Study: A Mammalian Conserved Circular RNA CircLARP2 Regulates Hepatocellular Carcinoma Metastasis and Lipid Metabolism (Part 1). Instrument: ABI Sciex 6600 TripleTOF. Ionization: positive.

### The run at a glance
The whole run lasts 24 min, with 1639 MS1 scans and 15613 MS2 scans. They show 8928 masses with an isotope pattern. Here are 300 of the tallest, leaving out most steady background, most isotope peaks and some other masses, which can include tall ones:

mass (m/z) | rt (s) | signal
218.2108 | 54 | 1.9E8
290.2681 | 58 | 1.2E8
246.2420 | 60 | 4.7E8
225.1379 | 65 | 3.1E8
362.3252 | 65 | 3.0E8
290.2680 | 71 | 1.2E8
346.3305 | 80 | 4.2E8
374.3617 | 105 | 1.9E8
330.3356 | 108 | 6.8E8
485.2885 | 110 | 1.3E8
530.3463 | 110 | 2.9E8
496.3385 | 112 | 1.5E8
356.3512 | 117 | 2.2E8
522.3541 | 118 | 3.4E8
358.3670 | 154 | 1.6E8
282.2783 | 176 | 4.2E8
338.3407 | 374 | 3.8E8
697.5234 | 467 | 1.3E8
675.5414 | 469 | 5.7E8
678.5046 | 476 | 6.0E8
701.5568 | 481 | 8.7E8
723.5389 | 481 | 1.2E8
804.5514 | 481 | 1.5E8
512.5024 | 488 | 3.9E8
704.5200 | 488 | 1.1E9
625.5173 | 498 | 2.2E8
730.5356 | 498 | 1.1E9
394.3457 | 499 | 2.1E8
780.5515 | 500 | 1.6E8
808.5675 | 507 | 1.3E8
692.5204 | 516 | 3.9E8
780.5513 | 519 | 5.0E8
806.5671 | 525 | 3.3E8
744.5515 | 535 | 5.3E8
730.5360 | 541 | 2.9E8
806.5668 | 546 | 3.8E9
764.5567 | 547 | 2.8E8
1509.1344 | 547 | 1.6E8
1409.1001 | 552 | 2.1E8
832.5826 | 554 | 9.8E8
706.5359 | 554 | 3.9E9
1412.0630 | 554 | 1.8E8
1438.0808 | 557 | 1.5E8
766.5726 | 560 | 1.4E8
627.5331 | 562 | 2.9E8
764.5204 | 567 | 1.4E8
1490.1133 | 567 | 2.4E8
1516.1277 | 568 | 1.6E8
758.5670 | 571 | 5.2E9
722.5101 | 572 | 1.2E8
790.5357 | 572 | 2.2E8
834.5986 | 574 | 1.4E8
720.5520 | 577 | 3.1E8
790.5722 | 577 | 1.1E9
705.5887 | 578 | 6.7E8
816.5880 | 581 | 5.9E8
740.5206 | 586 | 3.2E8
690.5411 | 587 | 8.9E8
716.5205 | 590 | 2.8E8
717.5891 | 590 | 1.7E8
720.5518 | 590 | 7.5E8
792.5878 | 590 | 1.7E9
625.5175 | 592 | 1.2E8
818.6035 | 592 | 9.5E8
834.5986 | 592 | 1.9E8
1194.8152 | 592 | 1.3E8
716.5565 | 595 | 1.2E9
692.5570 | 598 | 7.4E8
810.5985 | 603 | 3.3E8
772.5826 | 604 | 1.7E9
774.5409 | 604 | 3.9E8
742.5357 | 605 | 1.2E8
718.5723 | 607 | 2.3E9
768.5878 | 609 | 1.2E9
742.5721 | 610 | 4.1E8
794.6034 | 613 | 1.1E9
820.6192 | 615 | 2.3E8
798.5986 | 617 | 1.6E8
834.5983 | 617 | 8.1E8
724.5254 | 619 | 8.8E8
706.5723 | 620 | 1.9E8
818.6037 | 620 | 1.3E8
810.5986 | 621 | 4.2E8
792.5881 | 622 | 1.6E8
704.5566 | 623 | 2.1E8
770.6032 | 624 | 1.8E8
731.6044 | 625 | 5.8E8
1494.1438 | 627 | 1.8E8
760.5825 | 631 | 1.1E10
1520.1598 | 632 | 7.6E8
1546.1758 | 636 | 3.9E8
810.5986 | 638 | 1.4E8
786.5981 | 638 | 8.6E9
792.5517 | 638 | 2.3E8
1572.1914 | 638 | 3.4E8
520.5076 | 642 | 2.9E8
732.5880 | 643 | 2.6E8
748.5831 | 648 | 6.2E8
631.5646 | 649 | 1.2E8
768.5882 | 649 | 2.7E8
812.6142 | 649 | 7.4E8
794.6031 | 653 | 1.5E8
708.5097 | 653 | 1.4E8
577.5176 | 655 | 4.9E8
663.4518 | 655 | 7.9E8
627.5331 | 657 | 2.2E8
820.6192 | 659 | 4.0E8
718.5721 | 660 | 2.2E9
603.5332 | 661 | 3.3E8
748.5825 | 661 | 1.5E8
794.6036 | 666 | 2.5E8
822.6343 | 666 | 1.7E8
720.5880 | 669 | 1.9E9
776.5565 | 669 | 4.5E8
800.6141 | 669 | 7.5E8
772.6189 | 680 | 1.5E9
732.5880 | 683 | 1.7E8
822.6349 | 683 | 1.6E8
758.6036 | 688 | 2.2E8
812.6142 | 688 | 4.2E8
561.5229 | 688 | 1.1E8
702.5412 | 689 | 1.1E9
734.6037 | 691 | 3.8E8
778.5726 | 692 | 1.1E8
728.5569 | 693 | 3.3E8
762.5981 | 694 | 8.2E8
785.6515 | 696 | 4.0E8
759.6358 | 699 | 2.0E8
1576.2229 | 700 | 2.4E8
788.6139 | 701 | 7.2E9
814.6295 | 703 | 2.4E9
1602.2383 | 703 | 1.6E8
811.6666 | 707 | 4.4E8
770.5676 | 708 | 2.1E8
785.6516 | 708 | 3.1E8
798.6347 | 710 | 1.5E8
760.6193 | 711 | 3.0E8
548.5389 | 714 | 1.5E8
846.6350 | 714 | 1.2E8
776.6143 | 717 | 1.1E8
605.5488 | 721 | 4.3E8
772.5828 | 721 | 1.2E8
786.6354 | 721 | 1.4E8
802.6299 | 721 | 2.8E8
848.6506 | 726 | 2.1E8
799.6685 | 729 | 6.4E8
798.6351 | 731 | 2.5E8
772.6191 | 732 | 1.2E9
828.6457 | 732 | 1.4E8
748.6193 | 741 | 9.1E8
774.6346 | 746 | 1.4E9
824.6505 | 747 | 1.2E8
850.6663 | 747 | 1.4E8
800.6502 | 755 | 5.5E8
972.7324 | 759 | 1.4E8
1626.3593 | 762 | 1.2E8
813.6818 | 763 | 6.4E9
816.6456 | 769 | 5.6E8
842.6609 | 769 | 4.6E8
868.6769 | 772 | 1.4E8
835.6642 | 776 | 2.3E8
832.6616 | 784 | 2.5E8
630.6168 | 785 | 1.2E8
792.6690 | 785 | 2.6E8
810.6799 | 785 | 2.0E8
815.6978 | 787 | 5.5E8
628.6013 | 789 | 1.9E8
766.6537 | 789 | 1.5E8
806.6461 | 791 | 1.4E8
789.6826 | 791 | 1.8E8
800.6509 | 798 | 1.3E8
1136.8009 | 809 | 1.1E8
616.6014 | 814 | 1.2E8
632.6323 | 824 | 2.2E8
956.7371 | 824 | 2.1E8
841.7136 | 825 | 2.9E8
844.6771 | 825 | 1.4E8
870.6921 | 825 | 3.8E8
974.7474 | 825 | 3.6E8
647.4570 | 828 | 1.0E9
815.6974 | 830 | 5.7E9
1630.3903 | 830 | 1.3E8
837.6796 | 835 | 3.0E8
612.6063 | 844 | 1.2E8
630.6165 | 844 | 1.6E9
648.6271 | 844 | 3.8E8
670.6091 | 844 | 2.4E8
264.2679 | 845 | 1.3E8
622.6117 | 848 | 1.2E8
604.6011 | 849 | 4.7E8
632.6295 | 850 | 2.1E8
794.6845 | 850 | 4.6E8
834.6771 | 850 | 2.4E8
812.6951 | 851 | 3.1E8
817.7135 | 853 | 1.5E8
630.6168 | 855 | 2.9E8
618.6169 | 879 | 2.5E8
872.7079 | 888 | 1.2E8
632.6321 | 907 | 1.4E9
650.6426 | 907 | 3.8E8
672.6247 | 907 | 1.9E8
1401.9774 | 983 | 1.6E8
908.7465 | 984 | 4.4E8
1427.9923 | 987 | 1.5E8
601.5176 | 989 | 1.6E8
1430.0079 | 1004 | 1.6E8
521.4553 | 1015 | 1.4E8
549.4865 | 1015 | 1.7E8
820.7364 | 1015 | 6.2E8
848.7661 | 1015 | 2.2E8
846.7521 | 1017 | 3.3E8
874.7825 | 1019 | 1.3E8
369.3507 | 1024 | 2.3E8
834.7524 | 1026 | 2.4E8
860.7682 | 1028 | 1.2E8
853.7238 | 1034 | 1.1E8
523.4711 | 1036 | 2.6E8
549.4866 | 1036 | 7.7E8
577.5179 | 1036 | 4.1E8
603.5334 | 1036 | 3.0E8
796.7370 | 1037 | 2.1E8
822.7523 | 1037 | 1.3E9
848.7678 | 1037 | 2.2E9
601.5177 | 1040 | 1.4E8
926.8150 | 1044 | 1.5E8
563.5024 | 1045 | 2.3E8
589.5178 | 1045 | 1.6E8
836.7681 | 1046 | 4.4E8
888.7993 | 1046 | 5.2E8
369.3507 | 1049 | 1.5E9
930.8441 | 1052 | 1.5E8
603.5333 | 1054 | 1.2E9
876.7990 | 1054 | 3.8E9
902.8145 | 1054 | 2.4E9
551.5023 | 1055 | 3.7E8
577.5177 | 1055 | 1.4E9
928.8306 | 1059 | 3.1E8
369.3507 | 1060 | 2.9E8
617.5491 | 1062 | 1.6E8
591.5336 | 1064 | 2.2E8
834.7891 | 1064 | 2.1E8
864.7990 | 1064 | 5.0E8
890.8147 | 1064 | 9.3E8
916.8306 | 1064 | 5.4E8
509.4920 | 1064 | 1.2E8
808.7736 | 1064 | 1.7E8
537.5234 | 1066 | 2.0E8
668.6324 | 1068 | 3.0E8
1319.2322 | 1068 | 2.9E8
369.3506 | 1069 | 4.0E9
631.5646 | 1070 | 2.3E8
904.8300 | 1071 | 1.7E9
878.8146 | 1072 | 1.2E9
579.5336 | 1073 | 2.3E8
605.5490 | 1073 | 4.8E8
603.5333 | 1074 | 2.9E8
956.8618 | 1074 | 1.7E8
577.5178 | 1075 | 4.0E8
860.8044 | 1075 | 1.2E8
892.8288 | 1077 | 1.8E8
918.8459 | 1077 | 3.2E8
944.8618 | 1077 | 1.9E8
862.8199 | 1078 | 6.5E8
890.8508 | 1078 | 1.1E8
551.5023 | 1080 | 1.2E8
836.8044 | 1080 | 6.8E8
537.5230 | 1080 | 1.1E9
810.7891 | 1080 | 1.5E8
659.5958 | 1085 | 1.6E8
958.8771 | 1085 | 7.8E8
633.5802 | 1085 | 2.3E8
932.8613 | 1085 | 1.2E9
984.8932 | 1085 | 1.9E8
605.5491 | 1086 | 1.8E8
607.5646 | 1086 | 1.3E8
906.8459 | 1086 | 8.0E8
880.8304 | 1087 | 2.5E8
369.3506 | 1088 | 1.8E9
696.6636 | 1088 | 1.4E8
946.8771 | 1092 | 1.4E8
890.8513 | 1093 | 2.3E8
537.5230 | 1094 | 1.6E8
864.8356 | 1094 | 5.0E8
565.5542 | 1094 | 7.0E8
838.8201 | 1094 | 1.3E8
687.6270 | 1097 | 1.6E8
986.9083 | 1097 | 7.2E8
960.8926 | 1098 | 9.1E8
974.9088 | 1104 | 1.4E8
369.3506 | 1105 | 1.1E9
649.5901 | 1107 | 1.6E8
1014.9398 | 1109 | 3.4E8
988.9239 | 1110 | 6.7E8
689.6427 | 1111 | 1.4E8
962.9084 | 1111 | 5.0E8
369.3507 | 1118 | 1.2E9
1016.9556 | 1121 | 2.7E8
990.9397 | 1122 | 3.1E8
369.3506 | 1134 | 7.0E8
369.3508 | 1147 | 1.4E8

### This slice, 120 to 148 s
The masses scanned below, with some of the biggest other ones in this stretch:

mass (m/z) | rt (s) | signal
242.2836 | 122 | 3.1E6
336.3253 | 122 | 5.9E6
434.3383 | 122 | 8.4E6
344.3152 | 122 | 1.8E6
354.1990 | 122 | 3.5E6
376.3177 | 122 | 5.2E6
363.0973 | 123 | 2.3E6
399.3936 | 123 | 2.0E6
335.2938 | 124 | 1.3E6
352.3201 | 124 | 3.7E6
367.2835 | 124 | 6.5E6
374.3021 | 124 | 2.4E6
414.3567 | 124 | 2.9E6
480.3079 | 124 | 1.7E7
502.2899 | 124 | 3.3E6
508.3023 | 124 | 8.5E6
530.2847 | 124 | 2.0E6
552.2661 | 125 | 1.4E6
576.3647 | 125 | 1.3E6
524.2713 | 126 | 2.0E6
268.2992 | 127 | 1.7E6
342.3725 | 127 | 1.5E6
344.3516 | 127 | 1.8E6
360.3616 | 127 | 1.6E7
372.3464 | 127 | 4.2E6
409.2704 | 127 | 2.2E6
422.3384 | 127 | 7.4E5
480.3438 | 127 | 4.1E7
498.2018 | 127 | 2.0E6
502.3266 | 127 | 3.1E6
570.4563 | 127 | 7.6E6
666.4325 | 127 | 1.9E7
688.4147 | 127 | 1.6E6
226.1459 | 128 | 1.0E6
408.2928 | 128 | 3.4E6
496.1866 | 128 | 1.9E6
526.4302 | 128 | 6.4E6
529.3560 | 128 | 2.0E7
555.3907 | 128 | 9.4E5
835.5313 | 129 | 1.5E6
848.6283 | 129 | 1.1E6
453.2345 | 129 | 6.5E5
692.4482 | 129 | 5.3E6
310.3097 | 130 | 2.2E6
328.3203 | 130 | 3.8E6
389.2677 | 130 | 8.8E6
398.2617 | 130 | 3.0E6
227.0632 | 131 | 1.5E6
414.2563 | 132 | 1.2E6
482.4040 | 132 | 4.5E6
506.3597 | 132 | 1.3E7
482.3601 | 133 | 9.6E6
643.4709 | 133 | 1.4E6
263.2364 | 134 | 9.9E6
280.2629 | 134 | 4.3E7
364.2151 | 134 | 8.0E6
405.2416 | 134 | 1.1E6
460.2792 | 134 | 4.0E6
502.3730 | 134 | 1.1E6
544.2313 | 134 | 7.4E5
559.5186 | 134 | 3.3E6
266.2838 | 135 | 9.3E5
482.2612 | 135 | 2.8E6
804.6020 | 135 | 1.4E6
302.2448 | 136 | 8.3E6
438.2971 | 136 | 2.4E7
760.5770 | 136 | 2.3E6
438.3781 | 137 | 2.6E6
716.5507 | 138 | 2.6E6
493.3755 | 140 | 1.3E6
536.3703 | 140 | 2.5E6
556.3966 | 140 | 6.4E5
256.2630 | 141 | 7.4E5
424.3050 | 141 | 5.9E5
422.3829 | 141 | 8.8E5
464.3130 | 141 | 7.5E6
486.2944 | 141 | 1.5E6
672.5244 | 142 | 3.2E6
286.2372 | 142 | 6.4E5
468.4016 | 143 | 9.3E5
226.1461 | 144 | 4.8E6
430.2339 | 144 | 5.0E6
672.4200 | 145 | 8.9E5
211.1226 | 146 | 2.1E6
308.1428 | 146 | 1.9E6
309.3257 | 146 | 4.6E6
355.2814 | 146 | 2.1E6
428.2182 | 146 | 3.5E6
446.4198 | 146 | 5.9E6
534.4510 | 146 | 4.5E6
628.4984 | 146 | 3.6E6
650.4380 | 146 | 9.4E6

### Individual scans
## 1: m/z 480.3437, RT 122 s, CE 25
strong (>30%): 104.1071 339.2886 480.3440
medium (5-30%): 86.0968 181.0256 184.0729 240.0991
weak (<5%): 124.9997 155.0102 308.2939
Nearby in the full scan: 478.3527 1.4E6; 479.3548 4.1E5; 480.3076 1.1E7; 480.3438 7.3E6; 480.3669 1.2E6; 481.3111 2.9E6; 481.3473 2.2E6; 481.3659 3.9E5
Level 3: C24H50NO6P | [M+H]+ | LPC O-16:1 or isomer. Class: ether lysophosphatidylcholine.
Peak assignments: 86.0968 C5H12N+; 104.1071 C5H14NO+; 124.9997 C2H6O4P+; 184.0729 C5H15NO4P+; 339.2886 C21H39O3+; 480.3440 C24H51NO6P+ (precursor)

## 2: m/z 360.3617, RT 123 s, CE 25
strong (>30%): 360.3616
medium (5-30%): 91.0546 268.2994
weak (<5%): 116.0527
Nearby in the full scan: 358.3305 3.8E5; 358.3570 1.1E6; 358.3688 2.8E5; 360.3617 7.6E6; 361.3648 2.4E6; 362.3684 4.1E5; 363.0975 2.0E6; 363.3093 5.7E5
Cetalkonium, CCCCCCCCCCCCCCCC[N+](C)(C)Cc1ccccc1 or a close isomer (C25H46N, [M]+). Likely class: Benzene and substituted derivatives.
Peak assignments: 91.0546 C7H7+; 268.2994 C18H38N+ loss of C7H8; 360.3616 C25H46N+ (precursor)

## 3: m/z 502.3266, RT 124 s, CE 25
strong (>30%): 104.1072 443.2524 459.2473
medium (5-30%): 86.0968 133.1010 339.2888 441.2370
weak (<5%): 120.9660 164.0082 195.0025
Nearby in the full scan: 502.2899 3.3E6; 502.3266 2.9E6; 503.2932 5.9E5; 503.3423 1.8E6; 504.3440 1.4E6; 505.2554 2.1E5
Comes out with scan 1, and the two masses fit one molecule, C24H50NO6P, as [M+H]+ there and [M+Na]+ here. The ion is then C24H50NNaO6P+.
Peak assignments: 86.0968 C5H12N+; 104.1072 C5H14NO+; 133.1010 C10H13+; 339.2888 C21H39O3+; 443.2524 C21H41NaO6P+ loss of C3H9N

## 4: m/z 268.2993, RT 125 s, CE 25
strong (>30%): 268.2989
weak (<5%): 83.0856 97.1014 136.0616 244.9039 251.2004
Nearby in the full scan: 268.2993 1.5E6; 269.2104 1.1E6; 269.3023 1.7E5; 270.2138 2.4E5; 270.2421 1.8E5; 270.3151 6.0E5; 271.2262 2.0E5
Comes out with scan 2, whose fragments include this mass, so it may be a piece formed before the scan. From this scan alone: Ion formula probably C18H38N+. May be an in-source fragment.

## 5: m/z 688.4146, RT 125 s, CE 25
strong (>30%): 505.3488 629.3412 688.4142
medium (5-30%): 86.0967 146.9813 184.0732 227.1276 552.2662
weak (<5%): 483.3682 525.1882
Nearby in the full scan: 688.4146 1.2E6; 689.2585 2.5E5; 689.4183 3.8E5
Likely the lipid PC 25:1;O2 (C33H64NO10P, [M+Na]+).
Peak assignments: 86.0967 C5H12N+; 146.9813 C2H5NaO4P+; 227.1276 C12H19O4+; 483.3682 C28H51O6+; 505.3488 C28H50NaO6+ loss of C5H14NO4P; 629.3412 C30H55NaO10P+ loss of C3H9N; 688.4142 C33H64NNaO10P+ (precursor)

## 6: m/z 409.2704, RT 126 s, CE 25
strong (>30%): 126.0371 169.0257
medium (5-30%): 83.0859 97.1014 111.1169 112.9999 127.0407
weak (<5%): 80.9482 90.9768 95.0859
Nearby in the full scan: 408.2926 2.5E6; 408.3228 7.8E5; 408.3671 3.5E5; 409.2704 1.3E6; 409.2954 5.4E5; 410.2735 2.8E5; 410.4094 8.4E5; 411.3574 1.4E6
Fragments with one fitting formula: 111.1169 C8H15+, 97.1014 C7H13+, 83.0859 C6H11+. Formula: undetermined. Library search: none.

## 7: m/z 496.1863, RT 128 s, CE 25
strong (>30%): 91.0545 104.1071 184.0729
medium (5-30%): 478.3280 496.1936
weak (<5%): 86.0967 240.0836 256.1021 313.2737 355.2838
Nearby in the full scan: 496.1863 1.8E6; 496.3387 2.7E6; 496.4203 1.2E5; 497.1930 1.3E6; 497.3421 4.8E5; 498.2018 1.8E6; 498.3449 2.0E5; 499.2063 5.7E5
Fragments with one fitting formula: 104.1071 C5H14NO+, 91.0545 C7H7+. Formula: undetermined. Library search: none. The spectrum may be mixed.

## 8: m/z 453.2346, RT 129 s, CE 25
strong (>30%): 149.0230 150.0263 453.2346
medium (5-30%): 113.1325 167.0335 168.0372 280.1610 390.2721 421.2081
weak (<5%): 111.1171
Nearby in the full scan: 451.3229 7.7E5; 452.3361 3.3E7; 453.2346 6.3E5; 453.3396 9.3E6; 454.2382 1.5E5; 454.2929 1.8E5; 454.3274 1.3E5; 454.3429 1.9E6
Fragments with one fitting formula: 149.0230 C8H5O3+, 113.1325 C8H17+. Formula: undetermined. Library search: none. The spectrum may be mixed.

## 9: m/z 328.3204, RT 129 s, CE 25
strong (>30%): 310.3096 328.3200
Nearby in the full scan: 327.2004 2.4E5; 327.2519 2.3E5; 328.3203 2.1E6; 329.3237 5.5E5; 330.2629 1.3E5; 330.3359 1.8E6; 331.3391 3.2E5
Composition C20H42NO2+; not identified further.

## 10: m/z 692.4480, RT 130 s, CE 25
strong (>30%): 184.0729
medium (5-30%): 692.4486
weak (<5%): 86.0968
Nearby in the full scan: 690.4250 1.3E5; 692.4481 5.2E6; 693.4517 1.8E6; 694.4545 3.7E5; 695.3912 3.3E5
Ion formula probably C35H67NO10P+.
Peak assignments: 184.0729 C5H15NO4P+; 692.4486 C35H67NO10P+ (precursor)

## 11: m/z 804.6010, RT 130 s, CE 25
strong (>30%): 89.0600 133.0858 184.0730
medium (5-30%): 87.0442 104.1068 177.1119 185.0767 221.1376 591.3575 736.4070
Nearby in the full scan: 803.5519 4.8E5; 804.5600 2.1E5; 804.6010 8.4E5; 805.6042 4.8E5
Fragments with one fitting formula: 133.0858 C6H13O3+, 104.1068 C5H14NO+, 89.0600 C4H9O2+, 87.0442 C4H7O2+. Formula: undetermined. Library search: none.

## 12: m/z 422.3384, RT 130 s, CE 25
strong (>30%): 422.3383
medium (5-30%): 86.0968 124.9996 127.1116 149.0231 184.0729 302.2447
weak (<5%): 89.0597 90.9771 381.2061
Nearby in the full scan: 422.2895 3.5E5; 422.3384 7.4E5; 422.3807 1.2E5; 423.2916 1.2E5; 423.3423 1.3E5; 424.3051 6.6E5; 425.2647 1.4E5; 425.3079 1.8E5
Ion formula probably C22H49NO4P+.
Peak assignments: 86.0968 C5H12N+; 124.9996 C2H6O4P+; 127.1116 C8H15O+; 184.0729 C5H15NO4P+; 422.3383 C22H49NO4P+ (precursor)

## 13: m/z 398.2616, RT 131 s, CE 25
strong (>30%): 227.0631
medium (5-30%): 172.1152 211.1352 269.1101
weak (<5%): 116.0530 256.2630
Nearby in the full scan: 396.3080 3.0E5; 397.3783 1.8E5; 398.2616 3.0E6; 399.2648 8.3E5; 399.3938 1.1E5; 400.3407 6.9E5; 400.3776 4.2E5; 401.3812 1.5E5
Ion formula probably C24H36N3S+.
Peak assignments: 172.1152 C9H18NS+; 227.0631 C13H11N2S+ loss of C11H25N; 269.1101 C16H17N2S+ loss of C8H19N
Ranked candidates for C24H35N3S [M+H]+: CCCCN(CCCC)C(=S)Nc1ccc(N(c2ccccc2)C(C)C)cc1 (in silico) (0.10); something else (0.90)

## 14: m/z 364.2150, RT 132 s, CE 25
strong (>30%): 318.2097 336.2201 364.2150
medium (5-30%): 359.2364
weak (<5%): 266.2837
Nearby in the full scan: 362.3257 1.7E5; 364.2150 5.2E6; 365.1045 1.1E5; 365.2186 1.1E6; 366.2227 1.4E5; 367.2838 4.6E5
Losses from the precursor: CO to 336.2201, CH2O2 to 318.2097. Candidate ion formulas, none certain: C17H34NO5S+ 0.63. If right, neutral C17H33NO5S, [M+H]+. Assuming C17H34NO5S+: fragment formulas: 336.2201 C16H34NO4S+, 318.2097 C16H32NO3S+. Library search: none.

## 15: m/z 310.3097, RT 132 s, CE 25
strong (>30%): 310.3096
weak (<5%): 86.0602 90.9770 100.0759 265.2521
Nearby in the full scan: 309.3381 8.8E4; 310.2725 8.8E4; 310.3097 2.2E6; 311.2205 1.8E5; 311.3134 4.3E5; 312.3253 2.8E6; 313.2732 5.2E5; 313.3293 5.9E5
C20H40NO+; most likely C20H39NO as [M+H]+. No structure assigned.
Peak assignments: 86.0602 C4H8NO+; 100.0759 C5H10NO+; 265.2521 C18H33O+ loss of C2H7N; 310.3096 C20H40NO+ (precursor)

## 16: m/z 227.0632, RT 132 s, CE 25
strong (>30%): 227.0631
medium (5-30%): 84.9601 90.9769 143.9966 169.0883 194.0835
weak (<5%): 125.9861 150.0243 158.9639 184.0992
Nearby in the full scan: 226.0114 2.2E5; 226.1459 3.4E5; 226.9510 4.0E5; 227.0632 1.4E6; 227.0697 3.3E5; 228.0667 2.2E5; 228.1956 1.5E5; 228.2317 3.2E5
Comes out with scan 13, whose fragments include this mass, so it may be a piece broken off in the ion source. Without that clue: [M+H]+ of C13H10N2S; best candidate, uncertain: 4-isothiocyanato-N-phenylaniline, S=C=Nc1ccc(Nc2ccccc2)cc1.

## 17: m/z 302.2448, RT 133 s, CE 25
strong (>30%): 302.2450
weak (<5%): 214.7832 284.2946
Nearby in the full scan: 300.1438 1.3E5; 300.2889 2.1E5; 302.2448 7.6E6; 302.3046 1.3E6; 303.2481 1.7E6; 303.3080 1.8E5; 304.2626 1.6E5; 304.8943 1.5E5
Composition C18H33NNaO+; not identified further. This ion alone may not settle the call.

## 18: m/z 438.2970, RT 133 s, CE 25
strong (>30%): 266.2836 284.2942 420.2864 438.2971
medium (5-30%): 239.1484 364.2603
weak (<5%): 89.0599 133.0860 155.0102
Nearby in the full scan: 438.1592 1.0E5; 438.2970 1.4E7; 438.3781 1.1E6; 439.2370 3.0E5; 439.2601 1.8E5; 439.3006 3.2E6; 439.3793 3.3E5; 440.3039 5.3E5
C21H44NO6P, seen as [M+H]+: LPE O-16:1. (ether lysophosphatidylethanolamine).
Peak assignments: 155.0102 C3H8O5P+; 266.2836 C18H36N+ loss of C3H9O6P; 284.2942 C18H38NO+ loss of C3H7O5P; 364.2603 C18H39NO4P+ loss of C3H6O2; 420.2864 C21H43NO5P+ loss of H2O; 438.2971 C21H45NO6P+ (precursor)

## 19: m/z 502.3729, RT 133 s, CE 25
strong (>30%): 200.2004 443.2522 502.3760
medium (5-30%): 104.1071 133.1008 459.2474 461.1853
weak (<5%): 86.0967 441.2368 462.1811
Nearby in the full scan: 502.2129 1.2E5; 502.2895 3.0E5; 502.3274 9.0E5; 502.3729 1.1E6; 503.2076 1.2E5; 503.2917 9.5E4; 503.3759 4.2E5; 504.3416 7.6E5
Ion formula probably C27H52NO7+. The call may need more than this one scan. The spectrum may be mixed.

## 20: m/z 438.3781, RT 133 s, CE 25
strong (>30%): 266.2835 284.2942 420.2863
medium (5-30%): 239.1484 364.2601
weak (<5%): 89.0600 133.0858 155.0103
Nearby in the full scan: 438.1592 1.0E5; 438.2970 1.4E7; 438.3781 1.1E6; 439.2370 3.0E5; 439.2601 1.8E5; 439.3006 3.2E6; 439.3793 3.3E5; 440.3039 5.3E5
Ion formula probably C23H52NO6+. The call may need more than this one scan. The spectrum may be mixed.

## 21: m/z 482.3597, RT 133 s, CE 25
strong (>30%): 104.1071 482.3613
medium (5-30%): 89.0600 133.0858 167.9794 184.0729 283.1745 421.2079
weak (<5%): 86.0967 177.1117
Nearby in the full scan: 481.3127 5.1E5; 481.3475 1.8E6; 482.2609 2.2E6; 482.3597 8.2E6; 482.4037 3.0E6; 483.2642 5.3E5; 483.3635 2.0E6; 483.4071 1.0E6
A weak lead: LPC O-16:0, C24H52NO6P, [M+H]+.
Peak assignments: 86.0967 C5H12N+; 104.1071 C5H14NO+; 184.0729 C5H15NO4P+; 482.3613 C24H53NO6P+ (precursor)

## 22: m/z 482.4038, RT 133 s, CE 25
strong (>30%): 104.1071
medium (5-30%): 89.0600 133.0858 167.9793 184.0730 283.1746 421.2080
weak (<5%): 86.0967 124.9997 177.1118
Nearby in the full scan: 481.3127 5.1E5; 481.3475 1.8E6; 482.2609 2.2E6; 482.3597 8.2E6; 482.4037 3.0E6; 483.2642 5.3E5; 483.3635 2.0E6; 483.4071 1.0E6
Ion formula probably C25H56NO7+. The spectrum may be mixed.
Peak assignments: 283.1746 C12H27O7+ loss of C13H29N

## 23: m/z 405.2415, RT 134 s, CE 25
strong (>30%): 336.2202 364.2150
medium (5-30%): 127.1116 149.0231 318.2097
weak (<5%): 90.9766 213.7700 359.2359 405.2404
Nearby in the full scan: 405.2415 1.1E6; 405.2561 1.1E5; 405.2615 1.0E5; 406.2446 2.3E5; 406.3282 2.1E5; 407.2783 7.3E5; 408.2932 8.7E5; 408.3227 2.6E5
Fragments with one fitting formula: 149.0231 C8H5O3+, 127.1116 C8H15O+. Candidate ion formulas, none certain: C19H37N2O5S+ 0.46. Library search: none.

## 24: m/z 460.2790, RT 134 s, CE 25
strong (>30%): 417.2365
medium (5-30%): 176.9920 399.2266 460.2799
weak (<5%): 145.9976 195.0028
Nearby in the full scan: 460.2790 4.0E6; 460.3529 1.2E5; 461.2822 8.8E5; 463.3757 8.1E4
Appears at about the same time as scan 18, and the two masses fit one molecule, C21H44NO6P, as [M+H]+ there and [M+Na]+ here. The ion is then C21H44NNaO6P+.

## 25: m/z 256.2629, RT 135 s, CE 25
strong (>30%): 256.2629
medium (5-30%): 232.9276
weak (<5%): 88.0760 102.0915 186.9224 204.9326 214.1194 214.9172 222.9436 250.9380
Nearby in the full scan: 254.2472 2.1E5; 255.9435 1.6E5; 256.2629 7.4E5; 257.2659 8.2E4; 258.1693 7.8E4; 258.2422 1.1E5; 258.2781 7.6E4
Ion formula probably C16H34NO+. The call may need more than this one scan.

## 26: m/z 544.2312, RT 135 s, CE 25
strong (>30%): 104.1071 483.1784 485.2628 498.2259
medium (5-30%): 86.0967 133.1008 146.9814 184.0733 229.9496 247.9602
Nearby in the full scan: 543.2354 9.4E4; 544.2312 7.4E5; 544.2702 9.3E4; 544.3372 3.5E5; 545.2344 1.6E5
Fragments with one fitting formula: 133.1008 C10H13+, 104.1071 C5H14NO+, 86.0967 C5H12N+. Formula: undetermined. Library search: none.

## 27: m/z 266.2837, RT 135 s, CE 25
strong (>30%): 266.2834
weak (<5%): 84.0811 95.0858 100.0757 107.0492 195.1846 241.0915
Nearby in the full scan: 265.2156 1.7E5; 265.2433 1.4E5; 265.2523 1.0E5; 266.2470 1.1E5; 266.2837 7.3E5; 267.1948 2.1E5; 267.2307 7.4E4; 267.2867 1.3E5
Comes out with scan 18, which has this ion among its fragments, so it may be a piece broken off in the ion source. Without that clue: Composition C18H36N+; not identified further. May be an in-source fragment.

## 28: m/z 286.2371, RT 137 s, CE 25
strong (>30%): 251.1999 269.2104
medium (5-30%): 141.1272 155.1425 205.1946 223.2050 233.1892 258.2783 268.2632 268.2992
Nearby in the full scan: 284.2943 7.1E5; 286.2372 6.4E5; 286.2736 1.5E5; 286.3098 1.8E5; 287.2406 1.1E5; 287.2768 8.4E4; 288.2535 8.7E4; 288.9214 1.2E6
C16H32NO3+; most likely C16H28O3 as [M+NH4]+. No structure assigned.
Peak assignments: 141.1272 C9H17O+ loss of C7H15NO2; 155.1425 C10H19O+ loss of C6H13NO2; 205.1946 C15H25+; 223.2050 C15H27O+ loss of CH5NO2; 233.1892 C16H25O+ loss of 2 H2O + NH3; 251.1999 C16H27O2+ loss of H2O + NH3; 269.2104 C16H29O3+ loss of NH3

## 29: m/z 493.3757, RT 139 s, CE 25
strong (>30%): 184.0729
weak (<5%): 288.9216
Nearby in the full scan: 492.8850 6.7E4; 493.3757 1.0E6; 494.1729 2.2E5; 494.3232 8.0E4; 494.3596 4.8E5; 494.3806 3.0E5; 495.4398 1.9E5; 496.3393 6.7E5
Ion formula probably C25H54N2O5P+.
Peak assignments: 184.0729 C5H15NO4P+
Ranked candidates for C25H53N2O5P [M+H]+: CCCCCCCCCCCCCCCCCC(=O)NCCOP(=O)([O-])OCC[N+](C)(C)C (0.16); CCCCCCCCCCCCCC(=O)NC(CCCC)COP(=O)([O-])OCC[N+](C)(C)C (0.06); CCCCCCCCCC(=O)NC(CCCCCCCC)COP(=O)([O-])OCC[N+](C)(C)C (in silico) (0.04); something else (0.74)

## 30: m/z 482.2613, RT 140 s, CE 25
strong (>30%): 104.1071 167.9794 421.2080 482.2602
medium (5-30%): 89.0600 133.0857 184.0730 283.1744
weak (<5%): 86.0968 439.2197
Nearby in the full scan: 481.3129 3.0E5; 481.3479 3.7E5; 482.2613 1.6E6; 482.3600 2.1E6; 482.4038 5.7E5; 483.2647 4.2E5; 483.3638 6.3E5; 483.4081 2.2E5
Elutes with scan 18, and together they fit one molecule, C21H44NO6P, as [M+H]+ there and [M+2Na-H]+ here. Without that clue: Fragments with one fitting formula: 133.0857 C6H13O3+, 104.1071 C5H14NO+, 89.0600 C4H9O2+. Formula: undetermined. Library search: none. The spectrum may be mixed.

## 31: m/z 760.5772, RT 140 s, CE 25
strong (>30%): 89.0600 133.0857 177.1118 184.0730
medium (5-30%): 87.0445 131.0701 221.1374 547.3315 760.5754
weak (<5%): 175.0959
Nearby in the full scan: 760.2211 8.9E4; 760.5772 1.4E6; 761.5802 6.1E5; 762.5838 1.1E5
Fragments with one fitting formula: 133.0857 C6H13O3+, 131.0701 C6H11O3+, 89.0600 C4H9O2+, 87.0445 C4H7O2+. Formula: undetermined. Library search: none.

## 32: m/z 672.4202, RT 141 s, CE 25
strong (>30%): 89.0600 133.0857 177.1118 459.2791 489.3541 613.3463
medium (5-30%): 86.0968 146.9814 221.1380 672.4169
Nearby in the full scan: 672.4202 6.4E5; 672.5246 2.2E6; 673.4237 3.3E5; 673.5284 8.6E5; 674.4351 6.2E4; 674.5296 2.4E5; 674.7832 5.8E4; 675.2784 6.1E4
A weak lead: PC 25:1;O, C33H64NO9P, [M+Na]+. The spectrum may be mixed.
Peak assignments: 86.0968 C5H12N+; 146.9814 C2H5NaO4P+; 489.3541 C28H50NaO5+ loss of C5H14NO4P; 613.3463 C30H55NaO9P+ loss of C3H9N; 672.4169 C33H64NNaO9P+ (precursor)

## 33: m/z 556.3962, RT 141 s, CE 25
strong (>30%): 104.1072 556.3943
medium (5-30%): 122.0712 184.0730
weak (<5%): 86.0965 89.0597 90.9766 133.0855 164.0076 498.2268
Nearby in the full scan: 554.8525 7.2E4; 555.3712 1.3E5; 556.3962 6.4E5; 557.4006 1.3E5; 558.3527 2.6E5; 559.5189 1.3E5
Fragments with one fitting formula: 122.0712 C6H8N3+, 104.1072 C5H14NO+. Formula: undetermined. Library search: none.

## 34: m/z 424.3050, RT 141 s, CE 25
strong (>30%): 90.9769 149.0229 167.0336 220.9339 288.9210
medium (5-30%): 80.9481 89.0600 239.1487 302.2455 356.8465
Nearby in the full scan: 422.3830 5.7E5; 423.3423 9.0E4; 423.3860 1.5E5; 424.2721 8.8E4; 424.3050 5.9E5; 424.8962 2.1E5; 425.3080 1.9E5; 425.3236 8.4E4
C24H42NO5+; most likely C24H38O5 as [M+NH4]+. No structure assigned. Much of the strong signal is not assigned to this ion.

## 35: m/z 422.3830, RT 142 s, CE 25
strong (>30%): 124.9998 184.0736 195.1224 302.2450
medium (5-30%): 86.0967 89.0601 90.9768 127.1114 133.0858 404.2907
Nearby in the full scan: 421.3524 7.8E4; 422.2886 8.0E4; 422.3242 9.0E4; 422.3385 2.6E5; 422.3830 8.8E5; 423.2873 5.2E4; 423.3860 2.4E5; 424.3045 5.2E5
Fragments with one fitting formula: 133.0858 C6H13O3+, 127.1114 C8H15O+, 89.0601 C4H9O2+, 86.0967 C5H12N+. Formula: undetermined. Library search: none.

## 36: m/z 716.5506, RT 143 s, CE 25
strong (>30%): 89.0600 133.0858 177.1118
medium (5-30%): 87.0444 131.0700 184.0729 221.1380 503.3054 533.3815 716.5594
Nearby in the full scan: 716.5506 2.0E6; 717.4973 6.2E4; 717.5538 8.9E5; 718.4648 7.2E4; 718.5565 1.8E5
C36H78NO12+; most likely C36H74O12 as [M+NH4]+. No structure assigned. Likely class: Organooxygen compounds.
Peak assignments: 87.0444 C4H7O2+; 89.0600 C4H9O2+; 131.0700 C6H11O3+; 133.0858 C6H13O3+; 177.1118 C8H17O4+; 221.1380 C10H21O5+; 503.3054 C22H47O12+; 716.5594 C36H78NO12+ (precursor)
Ranked candidates for C36H74O12 [M+NH4]+: CCCCCCCCCCCCCCOCCOCCOCCOCCOCCOCCOCCOCCOCCOCCOCCO (0.46); something else (0.54)

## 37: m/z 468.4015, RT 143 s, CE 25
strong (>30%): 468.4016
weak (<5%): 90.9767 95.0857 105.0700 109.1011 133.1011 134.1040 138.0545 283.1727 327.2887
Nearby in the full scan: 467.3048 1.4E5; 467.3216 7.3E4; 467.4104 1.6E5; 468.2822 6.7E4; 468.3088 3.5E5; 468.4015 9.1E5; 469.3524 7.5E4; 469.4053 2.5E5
[M+Na]+ of C26H55NO4; a weak lead is CCCCCCCCCCCCCCCCCCN(CCOCCO)CCOCCO or something close to it. This ion alone may not settle the call.
Peak assignments: 95.0857 C7H11+; 105.0700 C8H9+; 109.1011 C8H13+; 133.1011 C10H13+; 327.2887 C20H39O3+; 468.4016 C26H55NNaO4+ (precursor)

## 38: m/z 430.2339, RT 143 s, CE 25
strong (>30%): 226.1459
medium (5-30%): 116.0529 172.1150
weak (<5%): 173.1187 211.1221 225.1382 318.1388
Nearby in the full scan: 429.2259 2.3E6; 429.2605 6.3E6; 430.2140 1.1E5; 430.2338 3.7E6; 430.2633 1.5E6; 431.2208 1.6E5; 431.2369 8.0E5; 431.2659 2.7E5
Candidate ion formulas, none certain: C24H36N3S2+ 0.09. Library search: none.

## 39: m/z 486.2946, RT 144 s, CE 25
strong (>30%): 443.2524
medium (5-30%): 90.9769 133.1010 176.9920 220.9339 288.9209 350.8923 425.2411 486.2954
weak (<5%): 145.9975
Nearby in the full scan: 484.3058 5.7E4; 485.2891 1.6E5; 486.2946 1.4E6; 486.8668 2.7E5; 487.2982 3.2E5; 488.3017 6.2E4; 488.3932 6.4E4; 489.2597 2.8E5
A weak lead: LPE O-18:2, C23H46NO6P, [M+Na]+.
Peak assignments: 133.1010 C10H13+; 145.9975 C2H6NNaO3P+; 176.9920 C3H7NaO5P+; 443.2524 C21H41NaO6P+ loss of C2H5N; 486.2954 C23H46NNaO6P+ (precursor)

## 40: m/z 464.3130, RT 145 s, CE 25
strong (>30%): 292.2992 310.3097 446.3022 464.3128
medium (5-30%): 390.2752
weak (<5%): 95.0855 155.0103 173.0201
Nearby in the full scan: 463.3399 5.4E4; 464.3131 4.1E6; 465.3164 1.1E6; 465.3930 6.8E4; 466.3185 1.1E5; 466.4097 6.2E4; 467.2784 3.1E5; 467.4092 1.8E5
Comes out with scan 39, and the two masses fit one molecule, C23H46NO6P, as [M+Na]+ there and [M+H]+ here. [M+H]+ of LPE O-18:2, C23H46NO6P.
Peak assignments: 292.2992 C20H38N+ loss of C3H9O6P; 310.3097 C20H40NO+ loss of C3H7O5P; 446.3022 C23H45NO5P+ loss of H2O; 464.3128 C23H47NO6P+ (precursor)

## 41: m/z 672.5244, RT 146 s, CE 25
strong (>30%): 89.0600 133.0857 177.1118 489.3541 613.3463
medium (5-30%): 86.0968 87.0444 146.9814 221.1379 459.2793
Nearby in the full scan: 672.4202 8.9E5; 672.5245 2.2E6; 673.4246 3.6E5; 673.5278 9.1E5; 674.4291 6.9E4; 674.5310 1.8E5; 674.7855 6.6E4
C34H74NO11+; most likely C34H70O11 as [M+NH4]+. No structure assigned. Likely class: Organooxygen compounds.
Peak assignments: 87.0444 C4H7O2+; 89.0600 C4H9O2+; 133.0857 C6H13O3+; 177.1118 C8H17O4+; 221.1379 C10H21O5+; 459.2793 C20H43O11+
Ranked candidates for C34H70O11 [M+NH4]+: CCCCCCCCCCCCCCOCCOCCOCCOCCOCCOCCOCCOCCOCCOCCO (0.44); something else (0.56)

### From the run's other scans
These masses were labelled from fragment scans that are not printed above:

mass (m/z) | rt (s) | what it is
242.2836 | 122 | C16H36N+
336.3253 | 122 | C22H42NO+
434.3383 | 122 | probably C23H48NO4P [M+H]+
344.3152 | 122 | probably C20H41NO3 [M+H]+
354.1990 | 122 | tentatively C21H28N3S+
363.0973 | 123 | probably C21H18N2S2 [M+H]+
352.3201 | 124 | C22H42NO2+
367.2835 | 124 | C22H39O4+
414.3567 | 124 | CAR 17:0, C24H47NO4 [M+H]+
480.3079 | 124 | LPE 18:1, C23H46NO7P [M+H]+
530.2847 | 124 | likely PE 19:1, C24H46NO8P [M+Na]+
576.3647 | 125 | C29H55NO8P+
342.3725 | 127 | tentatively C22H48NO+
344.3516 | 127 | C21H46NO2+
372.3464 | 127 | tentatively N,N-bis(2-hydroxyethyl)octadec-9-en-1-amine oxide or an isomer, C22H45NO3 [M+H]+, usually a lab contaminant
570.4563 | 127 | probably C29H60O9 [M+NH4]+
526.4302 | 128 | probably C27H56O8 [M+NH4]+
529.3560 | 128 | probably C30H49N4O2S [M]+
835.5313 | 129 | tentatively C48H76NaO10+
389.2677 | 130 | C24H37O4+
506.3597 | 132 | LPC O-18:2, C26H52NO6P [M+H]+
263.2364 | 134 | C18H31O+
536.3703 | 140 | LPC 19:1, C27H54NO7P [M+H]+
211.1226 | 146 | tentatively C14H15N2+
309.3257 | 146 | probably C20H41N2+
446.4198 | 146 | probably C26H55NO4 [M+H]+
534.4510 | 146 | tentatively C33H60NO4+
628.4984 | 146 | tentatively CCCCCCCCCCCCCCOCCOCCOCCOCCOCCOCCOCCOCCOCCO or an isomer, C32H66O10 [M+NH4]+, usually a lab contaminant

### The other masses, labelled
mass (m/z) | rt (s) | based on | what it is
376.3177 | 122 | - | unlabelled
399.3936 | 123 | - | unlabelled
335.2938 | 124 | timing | probably [M+H-NH3]+ of the molecule that gives 352.3201 (C22H41NO2)
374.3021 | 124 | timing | probably [M+Na]+ of the molecule that gives 352.3201 (C22H41NO2)
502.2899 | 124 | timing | probably [M+Na]+ of the molecule that gives 480.3079 (LPE 18:1)
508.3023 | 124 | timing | probably [M+H]+ of the molecule that gives 530.2847 (likely PE 19:1)
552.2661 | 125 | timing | probably [M+2Na-H]+ of the molecule that gives 530.2847 (likely PE 19:1)
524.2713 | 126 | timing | probably [M+2Na-H]+ of the molecule that gives 480.3079 (LPE 18:1)
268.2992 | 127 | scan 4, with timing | C18H38N+, probably an in-source fragment of the molecule that gives 360.3616 (Cetalkonium or an isomer), usually a lab contaminant
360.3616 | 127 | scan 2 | Cetalkonium or an isomer, C25H46N [M]+, usually a lab contaminant
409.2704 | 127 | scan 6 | unlabelled
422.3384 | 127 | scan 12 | tentatively C22H49NO4P+
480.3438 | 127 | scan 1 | tentatively LPC O-16:1 or an isomer, C24H50NO6P [M+H]+
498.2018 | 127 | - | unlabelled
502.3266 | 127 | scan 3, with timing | probably [M+Na]+ of the molecule that gives 480.3438 (tentatively LPC O-16:1 or an isomer)
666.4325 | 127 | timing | probably [M+H]+ of the molecule that gives 688.4147 (likely PC 25:1;O2)
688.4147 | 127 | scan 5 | likely PC 25:1;O2, C33H64NO10P [M+Na]+
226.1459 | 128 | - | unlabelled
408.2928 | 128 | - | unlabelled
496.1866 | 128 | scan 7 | unlabelled
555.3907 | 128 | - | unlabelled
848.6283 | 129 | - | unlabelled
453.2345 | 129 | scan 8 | unlabelled
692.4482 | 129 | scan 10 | tentatively C35H67NO10P+
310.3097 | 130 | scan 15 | probably C20H39NO [M+H]+
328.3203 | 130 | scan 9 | probably C20H42NO2+
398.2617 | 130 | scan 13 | tentatively C24H36N3S+
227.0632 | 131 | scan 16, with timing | tentatively 4-isothiocyanato-N-phenylaniline, C13H10N2S [M+H]+, though it may just be an in-source fragment of the molecule that gives 398.2617 (tentatively C24H36N3S+)
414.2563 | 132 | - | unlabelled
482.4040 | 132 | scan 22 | tentatively C25H56NO7+ (the spectrum may be mixed)
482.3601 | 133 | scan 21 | tentatively LPC O-16:0, C24H52NO6P [M+H]+
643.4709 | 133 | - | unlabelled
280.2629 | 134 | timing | probably [M+H]+ of the molecule that gives 302.2448 (C18H33NO)
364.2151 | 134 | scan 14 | unlabelled
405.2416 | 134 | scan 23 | unlabelled
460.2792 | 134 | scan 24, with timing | probably [M+Na]+ of the molecule that gives 438.2971 (putatively LPE O-16:1)
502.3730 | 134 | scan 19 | tentatively C27H52NO7+ (the spectrum may be mixed)
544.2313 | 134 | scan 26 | unlabelled
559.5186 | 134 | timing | probably [2M+H]+ of the molecule that gives 302.2448 (C18H33NO)
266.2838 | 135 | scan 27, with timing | C18H36N+, probably an in-source fragment of the molecule that gives 438.2971 (putatively LPE O-16:1)
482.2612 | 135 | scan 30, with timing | probably [M+2Na-H]+ of the molecule that gives 438.2971 (putatively LPE O-16:1)
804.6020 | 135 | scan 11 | unlabelled
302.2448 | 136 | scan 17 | probably C18H33NNaO+, which with 280.2629 and 559.5186 fits [M+Na]+ of C18H33NO
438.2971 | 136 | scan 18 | putatively LPE O-16:1, C21H44NO6P [M+H]+
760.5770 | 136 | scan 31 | unlabelled
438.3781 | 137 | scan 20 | tentatively C23H52NO6+ (the spectrum may be mixed)
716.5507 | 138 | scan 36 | probably C36H74O12 [M+NH4]+
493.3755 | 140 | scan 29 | tentatively C25H54N2O5P+
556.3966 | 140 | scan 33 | unlabelled
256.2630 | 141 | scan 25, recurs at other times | tentatively C16H34NO+ (perhaps background, or a peak's tail)
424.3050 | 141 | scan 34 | probably C24H38O5 [M+NH4]+ (the spectrum may be mixed)
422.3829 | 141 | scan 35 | unlabelled
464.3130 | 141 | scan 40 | LPE O-18:2, C23H46NO6P [M+H]+
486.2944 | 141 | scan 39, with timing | probably [M+Na]+ of the molecule that gives 464.3130 (LPE O-18:2)
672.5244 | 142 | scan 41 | probably C34H70O11 [M+NH4]+
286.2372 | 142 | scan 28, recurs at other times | probably C16H28O3 [M+NH4]+ (perhaps background, or a peak's tail)
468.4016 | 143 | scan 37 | tentatively CCCCCCCCCCCCCCCCCCN(CCOCCO)CCOCCO or an isomer, C26H55NO4 [M+Na]+, usually a lab contaminant
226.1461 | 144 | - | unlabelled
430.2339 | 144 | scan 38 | unlabelled
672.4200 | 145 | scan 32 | tentatively PC 25:1;O, C33H64NO9P [M+Na]+ (the spectrum may be mixed)
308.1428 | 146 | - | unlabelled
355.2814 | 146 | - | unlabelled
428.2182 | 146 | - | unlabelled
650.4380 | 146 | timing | probably [M+H]+ of the molecule that gives 672.4200 (tentatively PC 25:1;O)

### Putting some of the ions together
- At 124 s, 3 masses probably come from one molecule, LPE 18:1 (C23H46NO7P): 480.3079 [M+H]+, 502.2899 [M+Na]+ and 524.2713 [M+2Na-H]+.
- At 124 s, 3 masses probably come from one molecule, likely PE 19:1 (C24H46NO8P): 530.2847 [M+Na]+, 508.3023 [M+H]+ and 552.2661 [M+2Na-H]+.
- At 124 s, 3 masses probably come from one molecule, C22H41NO2: 352.3201 [M+H]+, 374.3021 [M+Na]+ and 335.2938 [M+H-NH3]+.
- At 127 s, 2 masses probably come from one molecule, Cetalkonium or an isomer (C25H46N), usually a lab contaminant: 360.3616 [M]+ and 268.2992 fragment.
- At 127 s, 2 masses probably come from one molecule, likely PC 25:1;O2 (C33H64NO10P): 688.4147 [M+Na]+ and 666.4325 [M+H]+.
- At 127 s, 2 masses probably come from one molecule, tentatively LPC O-16:1 or an isomer (C24H50NO6P): 480.3438 [M+H]+ and 502.3266 [M+Na]+.
- At 136 s, 4 masses probably come from one molecule, putatively LPE O-16:1 (C21H44NO6P): 438.2971 [M+H]+, 460.2792 [M+Na]+, 482.2612 [M+2Na-H]+ and 266.2838 fragment.
- At 136 s, 3 masses probably come from one molecule, C18H33NO: 302.2448 [M+Na]+, 280.2629 [M+H]+ and 559.5186 [2M+H]+.
- At 141 s, 2 masses probably come from one molecule, LPE O-18:2 (C23H46NO6P): 464.3130 [M+H]+ and 486.2944 [M+Na]+.
- At 145 s, 2 masses probably come from one molecule, tentatively PC 25:1;O (C33H64NO9P): 672.4200 [M+Na]+ and 650.4380 [M+H]+.